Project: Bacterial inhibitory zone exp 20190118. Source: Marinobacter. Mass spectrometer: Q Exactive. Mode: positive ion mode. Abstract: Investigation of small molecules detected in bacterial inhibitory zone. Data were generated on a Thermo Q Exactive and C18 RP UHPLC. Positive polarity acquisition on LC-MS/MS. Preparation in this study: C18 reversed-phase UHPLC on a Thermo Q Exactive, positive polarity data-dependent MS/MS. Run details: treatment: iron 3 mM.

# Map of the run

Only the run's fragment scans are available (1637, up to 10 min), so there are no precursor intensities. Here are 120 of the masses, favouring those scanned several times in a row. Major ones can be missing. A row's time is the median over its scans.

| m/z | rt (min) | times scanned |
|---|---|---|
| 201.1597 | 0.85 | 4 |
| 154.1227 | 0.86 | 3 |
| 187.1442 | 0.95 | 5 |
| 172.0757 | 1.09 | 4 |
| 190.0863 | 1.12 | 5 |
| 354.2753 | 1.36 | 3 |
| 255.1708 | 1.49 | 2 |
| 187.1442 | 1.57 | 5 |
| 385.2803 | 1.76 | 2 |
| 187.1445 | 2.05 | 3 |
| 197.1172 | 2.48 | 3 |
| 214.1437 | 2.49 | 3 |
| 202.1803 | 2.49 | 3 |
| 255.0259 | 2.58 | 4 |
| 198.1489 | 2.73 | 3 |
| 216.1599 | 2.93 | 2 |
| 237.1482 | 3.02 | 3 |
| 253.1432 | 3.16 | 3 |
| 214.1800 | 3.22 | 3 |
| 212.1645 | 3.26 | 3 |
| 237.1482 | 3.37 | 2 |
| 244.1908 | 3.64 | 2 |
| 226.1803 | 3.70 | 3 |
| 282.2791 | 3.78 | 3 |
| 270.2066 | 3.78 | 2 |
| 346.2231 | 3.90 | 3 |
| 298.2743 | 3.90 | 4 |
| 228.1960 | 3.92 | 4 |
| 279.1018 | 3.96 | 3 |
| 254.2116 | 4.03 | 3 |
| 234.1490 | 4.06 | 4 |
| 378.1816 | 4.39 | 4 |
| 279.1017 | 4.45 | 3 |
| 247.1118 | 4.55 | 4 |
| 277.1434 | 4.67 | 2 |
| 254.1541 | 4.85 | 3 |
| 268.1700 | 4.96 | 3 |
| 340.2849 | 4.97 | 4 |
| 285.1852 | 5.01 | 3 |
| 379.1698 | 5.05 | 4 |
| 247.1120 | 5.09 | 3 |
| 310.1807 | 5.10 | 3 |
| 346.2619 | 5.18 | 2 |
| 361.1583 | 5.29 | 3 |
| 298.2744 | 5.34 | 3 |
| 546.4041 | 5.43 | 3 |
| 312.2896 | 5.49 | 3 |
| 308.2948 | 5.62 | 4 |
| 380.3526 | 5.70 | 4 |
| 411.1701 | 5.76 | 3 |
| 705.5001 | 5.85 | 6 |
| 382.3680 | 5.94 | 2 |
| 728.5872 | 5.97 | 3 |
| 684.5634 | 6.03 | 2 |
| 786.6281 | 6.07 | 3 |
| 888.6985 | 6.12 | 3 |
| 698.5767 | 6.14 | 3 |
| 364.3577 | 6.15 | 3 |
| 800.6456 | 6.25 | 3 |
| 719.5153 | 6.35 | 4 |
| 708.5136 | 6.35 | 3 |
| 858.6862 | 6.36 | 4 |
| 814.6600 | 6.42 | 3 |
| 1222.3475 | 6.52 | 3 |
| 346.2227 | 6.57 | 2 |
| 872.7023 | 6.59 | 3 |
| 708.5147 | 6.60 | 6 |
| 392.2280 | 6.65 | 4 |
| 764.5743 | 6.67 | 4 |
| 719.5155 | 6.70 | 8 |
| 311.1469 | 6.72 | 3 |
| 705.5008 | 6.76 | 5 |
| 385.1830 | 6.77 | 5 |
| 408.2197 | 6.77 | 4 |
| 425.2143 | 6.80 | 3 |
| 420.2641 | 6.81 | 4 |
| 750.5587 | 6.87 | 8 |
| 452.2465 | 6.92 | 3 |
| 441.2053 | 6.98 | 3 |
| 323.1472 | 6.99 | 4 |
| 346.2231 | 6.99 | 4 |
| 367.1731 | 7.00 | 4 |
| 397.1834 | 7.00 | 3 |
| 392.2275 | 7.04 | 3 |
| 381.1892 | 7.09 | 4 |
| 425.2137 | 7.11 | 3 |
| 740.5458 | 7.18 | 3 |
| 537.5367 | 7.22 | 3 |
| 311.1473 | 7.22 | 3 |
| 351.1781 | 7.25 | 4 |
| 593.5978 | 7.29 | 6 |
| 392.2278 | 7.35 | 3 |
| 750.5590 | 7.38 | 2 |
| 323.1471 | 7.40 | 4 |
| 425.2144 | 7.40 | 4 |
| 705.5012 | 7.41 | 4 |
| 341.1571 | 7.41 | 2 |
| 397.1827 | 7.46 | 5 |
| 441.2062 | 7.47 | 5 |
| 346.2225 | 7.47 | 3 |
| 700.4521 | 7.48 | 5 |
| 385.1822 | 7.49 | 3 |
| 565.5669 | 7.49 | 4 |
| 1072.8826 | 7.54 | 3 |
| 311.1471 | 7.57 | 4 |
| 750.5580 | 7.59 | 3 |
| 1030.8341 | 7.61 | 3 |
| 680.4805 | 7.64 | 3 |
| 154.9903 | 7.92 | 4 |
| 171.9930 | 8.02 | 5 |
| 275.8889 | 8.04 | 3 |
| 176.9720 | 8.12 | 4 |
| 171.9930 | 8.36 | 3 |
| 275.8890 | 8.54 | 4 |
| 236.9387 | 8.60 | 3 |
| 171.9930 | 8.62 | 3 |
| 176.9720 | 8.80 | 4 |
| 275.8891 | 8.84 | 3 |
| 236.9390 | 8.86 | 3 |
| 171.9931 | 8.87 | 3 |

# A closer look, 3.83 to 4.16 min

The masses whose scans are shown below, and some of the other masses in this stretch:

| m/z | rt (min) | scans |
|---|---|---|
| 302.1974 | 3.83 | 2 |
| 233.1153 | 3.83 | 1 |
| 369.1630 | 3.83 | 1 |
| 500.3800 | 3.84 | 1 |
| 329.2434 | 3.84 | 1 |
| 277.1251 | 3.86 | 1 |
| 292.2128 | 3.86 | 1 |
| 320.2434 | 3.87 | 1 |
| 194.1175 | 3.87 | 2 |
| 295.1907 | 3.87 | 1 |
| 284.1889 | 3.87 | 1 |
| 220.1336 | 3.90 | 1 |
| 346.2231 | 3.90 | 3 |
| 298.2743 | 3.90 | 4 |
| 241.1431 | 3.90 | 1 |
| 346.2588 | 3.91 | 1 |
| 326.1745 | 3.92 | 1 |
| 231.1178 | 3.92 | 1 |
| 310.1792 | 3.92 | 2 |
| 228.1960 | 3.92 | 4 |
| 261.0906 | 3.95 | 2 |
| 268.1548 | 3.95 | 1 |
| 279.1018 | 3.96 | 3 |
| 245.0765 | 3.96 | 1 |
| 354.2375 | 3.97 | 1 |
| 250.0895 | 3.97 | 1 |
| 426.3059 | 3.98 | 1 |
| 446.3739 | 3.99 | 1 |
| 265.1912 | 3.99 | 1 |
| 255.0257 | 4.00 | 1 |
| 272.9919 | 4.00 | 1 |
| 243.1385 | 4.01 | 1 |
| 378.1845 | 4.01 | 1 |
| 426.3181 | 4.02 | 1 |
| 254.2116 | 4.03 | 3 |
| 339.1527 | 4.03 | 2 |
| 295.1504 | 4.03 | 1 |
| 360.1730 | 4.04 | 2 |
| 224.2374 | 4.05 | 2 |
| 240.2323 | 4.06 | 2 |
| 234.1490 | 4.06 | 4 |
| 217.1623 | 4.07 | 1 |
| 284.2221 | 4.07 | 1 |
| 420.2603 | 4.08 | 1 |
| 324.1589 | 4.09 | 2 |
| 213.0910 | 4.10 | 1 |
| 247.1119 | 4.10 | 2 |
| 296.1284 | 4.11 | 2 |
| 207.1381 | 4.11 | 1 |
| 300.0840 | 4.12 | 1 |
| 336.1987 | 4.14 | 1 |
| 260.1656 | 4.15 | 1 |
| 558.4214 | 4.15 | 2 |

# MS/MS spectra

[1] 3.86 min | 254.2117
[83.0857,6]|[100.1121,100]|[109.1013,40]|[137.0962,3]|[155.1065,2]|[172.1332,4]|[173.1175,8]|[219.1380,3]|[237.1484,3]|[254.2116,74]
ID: The ion is C15H28NO2+. (p = 0.99)

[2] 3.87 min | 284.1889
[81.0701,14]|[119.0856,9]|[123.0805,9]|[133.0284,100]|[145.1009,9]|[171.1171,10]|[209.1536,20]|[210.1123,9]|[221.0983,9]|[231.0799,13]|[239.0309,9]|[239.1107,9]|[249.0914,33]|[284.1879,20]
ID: Small ions: 119.0856 C9H11+, 81.0701 C6H9+.

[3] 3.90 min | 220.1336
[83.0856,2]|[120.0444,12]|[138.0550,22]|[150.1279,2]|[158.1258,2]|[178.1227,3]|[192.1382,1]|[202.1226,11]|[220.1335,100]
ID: Likely formula C13H17NO2 ([M+H]+, ion C13H18NO2+). (p = 0.95)

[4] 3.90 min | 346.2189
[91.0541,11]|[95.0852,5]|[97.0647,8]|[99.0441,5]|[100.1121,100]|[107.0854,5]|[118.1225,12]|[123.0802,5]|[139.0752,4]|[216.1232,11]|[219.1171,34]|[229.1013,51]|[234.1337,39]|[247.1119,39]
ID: Small ions: 118.1225 C6H16NO+, 100.1121 C6H14N+, 91.0541 C7H7+.

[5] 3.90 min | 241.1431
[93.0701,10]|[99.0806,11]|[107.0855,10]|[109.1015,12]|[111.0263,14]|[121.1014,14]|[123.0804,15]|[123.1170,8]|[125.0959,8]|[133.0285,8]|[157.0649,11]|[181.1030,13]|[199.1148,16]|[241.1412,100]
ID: Neutral losses: C5H8O4 to 109.1015. Small ions: 121.1014 C9H13+, 109.1015 C8H13+, 107.0855 C8H11+, 99.0806 C6H11O+, 93.0701 C7H9+.

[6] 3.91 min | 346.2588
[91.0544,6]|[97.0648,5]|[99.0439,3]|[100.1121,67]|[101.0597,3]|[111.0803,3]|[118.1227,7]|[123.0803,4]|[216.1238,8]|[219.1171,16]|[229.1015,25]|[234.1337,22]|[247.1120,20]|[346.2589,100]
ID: Tentative composition C18H36NO5+. (p = 0.54)

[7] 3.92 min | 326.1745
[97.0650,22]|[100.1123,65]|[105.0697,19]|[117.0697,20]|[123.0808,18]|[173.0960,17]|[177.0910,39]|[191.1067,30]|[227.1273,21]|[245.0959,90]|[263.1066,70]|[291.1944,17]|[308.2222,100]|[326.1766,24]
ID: Small ions: 117.0697 C9H9+, 105.0697 C8H9+, 100.1123 C6H14N+, 97.0650 C6H9O+.

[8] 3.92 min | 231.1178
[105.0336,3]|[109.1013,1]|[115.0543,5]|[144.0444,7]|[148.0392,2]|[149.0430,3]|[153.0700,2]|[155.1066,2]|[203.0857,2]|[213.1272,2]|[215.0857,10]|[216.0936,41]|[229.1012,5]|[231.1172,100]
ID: The ion is C18H15+. (p = 0.91)

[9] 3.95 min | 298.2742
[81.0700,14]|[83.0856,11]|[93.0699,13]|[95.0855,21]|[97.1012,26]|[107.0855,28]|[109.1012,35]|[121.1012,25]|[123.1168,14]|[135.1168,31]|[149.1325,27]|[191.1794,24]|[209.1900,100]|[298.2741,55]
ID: The ion is C18H36NO2+. (p = 0.91)

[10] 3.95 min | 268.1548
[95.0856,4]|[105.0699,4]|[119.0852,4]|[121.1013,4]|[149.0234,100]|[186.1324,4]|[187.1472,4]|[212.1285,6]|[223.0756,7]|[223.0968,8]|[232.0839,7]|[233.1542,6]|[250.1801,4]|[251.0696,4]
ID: Formula candidates: C14H22NO4+, score 0.11.

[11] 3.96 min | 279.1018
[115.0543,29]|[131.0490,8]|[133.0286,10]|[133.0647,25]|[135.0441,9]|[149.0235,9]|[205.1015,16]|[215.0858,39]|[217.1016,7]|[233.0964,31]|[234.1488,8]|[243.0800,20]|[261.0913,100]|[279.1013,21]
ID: The ion is C18H15O3+. (p = 1.00)

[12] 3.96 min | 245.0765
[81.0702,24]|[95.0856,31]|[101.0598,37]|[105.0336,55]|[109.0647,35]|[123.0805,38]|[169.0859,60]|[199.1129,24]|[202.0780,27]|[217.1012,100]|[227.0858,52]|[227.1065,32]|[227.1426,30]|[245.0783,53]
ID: Unknown.

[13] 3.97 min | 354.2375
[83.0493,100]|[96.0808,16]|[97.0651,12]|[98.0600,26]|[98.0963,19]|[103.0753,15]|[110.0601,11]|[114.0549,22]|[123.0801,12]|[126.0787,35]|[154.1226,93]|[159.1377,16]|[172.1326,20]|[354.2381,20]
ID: Small ions: 114.0549 C5H8NO2+, 98.0963 C6H12N+, 97.0651 C6H9O+, 96.0808 C6H10N+, 83.0493 C5H7O+. Formula candidates: C18H32N3O4+, score 0.12.

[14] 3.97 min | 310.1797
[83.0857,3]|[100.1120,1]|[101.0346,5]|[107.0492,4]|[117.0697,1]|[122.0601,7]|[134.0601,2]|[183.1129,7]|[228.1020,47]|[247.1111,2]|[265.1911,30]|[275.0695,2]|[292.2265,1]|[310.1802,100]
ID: Tentative composition C20H24NO2+. This scan alone may not settle the call. (p = 0.77)

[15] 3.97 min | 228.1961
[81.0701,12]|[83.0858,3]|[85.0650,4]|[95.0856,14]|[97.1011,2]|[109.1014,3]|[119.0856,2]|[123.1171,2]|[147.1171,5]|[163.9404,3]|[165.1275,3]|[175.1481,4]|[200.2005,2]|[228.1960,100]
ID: The ion is C13H26NO2+. (p = 0.99)

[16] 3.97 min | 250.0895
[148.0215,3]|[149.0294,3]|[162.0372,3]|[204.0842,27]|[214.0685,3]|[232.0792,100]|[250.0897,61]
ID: Likely formula C13H15NO2S ([M+H]+, ion C13H16NO2S+). (p = 0.99). Class: Benzothiazoles.
Chance of each structure for C13H15NO2S [M+H]+:
  6-(1,3-benzothiazol-2-yl)hexanoic acid, O=C(O)CCCCCc1nc2ccccc2s1 (in silico): 19%
  none of these: 81%

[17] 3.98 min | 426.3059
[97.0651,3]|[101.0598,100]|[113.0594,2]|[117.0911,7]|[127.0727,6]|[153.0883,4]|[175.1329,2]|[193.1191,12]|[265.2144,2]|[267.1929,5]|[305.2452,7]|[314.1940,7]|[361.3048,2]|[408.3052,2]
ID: Small ions: 117.0911 C6H13O2+. Formula candidates: C20H44NO8+, score 0.31.

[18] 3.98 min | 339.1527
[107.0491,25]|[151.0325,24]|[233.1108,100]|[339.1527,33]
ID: Likely formula C20H22N2OS ([M+H]+, ion C20H23N2OS+). (p = 0.99)

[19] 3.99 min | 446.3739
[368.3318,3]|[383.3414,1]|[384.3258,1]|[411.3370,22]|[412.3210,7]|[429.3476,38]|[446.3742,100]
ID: The ion is C27H48N3O2+. (p = 0.99)

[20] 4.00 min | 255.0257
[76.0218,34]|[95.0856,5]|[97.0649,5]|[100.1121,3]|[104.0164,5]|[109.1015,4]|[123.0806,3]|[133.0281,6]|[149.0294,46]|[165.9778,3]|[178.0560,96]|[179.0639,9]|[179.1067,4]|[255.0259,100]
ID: Tentative composition C10H11N2O2S2+. (p = 0.76)

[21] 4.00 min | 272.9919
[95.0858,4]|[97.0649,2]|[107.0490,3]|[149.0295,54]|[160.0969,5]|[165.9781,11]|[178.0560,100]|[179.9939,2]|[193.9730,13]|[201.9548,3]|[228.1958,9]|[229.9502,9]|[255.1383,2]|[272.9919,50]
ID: Formula candidates: C10H10ClN2OS2+, score 0.87. Top candidate: [M+H]+ of C10H9ClN2OS2.

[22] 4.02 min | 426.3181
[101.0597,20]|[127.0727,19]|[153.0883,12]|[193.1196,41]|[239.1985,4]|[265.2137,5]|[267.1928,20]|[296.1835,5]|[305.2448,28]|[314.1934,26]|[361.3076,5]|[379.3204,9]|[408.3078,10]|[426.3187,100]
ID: Neutral losses: H2O to 408.3078. Formula candidates: C22H45NNaO5+, score 0.16.

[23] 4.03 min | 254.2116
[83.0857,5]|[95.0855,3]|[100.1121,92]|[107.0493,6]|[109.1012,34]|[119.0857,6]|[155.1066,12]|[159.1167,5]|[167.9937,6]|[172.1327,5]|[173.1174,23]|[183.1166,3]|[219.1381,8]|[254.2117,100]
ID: The ion is C15H28NO2+. (p = 0.99)

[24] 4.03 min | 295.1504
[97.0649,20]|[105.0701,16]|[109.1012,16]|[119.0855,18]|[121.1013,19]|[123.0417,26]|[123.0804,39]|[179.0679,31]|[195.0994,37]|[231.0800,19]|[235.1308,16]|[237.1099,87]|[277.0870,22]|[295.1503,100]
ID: Tentative composition C14H24NaO5+. This scan alone may not settle the call. (p = 0.71)

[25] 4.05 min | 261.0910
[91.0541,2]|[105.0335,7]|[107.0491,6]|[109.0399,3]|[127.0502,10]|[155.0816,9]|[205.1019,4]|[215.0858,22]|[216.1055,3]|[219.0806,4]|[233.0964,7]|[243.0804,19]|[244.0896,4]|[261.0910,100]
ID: Neutral losses: H2O to 243.0804, CO to 233.0964, C2H2O to 219.0806, CH2O2 to 215.0858. Likely formula C18H12O2 ([M+H]+, ion C18H13O2+). (p = 0.85)

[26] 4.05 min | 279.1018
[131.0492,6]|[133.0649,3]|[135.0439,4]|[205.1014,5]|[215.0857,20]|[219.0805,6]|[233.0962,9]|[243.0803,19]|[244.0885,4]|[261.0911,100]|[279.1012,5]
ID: The ion is C18H15O3+. (p = 1.00)

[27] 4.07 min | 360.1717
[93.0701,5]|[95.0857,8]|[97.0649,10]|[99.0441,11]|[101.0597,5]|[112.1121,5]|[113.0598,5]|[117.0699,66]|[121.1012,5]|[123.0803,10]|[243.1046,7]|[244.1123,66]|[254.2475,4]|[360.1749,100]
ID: Small ions: 121.1012 C9H13+, 117.0699 C9H9+, 113.0598 C6H9O2+, 97.0649 C6H9O+, 95.0857 C7H11+. Formula candidates: C20H27NO3P+, score 0.36; C22H22N3O2+, score 0.10.

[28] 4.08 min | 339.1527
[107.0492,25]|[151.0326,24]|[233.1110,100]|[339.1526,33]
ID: Likely formula C20H22N2OS ([M+H]+, ion C20H23N2OS+). (p = 0.99)

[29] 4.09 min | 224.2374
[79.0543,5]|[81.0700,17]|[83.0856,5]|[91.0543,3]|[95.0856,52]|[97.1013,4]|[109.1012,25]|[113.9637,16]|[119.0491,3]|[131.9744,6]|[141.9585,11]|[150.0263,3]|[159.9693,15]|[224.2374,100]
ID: The ion is C15H30N+. (p = 1.00)

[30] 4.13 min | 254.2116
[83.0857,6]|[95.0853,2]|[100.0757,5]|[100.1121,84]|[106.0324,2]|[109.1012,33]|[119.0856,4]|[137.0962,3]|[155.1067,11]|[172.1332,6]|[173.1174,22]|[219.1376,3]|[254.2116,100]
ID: The ion is C15H28NO2+. (p = 0.99)

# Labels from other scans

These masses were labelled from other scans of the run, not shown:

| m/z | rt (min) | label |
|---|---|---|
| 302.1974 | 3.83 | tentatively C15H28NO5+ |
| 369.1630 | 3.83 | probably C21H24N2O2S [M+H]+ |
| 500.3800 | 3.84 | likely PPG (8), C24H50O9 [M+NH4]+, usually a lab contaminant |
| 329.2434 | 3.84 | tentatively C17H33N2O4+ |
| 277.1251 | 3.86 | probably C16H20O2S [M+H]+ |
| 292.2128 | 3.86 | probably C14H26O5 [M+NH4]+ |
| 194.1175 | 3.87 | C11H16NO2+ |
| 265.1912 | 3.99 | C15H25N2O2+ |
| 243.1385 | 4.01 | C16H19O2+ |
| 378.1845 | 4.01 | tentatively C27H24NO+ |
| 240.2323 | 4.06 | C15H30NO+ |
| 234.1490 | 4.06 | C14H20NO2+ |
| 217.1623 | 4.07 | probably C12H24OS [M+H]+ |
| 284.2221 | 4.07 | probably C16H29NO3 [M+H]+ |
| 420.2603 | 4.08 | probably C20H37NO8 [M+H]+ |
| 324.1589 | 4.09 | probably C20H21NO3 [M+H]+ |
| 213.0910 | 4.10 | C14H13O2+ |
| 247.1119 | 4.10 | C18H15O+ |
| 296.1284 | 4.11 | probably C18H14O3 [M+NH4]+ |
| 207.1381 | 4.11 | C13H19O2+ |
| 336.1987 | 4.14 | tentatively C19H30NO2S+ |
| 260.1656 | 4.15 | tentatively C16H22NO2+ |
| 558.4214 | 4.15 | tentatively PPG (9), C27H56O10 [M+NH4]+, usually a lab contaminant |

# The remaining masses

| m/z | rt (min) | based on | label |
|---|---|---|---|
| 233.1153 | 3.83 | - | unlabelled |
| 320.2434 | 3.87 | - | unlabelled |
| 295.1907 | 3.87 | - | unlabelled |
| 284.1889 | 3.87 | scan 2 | unlabelled |
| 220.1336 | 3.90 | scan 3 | probably C13H17NO2 [M+H]+ |
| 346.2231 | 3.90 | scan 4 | unlabelled |
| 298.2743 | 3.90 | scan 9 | C18H36NO2+ |
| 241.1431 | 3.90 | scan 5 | unlabelled |
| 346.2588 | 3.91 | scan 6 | tentatively C18H36NO5+ |
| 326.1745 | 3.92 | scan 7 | unlabelled |
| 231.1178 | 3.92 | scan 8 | C18H15+ |
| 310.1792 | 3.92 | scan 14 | tentatively C20H24NO2+ |
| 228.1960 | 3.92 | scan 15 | C13H26NO2+ |
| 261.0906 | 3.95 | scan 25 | probably C18H12O2 [M+H]+ |
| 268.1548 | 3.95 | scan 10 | unlabelled |
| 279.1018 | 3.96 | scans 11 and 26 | C18H15O3+ |
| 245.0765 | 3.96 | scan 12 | unlabelled |
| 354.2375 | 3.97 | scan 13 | unlabelled |
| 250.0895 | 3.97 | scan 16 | probably C13H15NO2S [M+H]+ |
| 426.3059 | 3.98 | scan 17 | unlabelled |
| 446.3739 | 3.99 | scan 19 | C27H48N3O2+ |
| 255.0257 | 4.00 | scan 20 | tentatively C10H11N2O2S2+ |
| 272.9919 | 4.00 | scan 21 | unlabelled |
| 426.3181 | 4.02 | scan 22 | unlabelled |
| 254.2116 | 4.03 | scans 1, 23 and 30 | C15H28NO2+ |
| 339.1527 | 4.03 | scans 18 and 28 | probably C20H22N2OS [M+H]+ |
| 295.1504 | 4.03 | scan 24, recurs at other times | tentatively C14H24NaO5+ (perhaps background, or a peak's tail) |
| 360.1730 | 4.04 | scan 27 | unlabelled |
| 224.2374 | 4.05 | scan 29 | C15H30N+ |
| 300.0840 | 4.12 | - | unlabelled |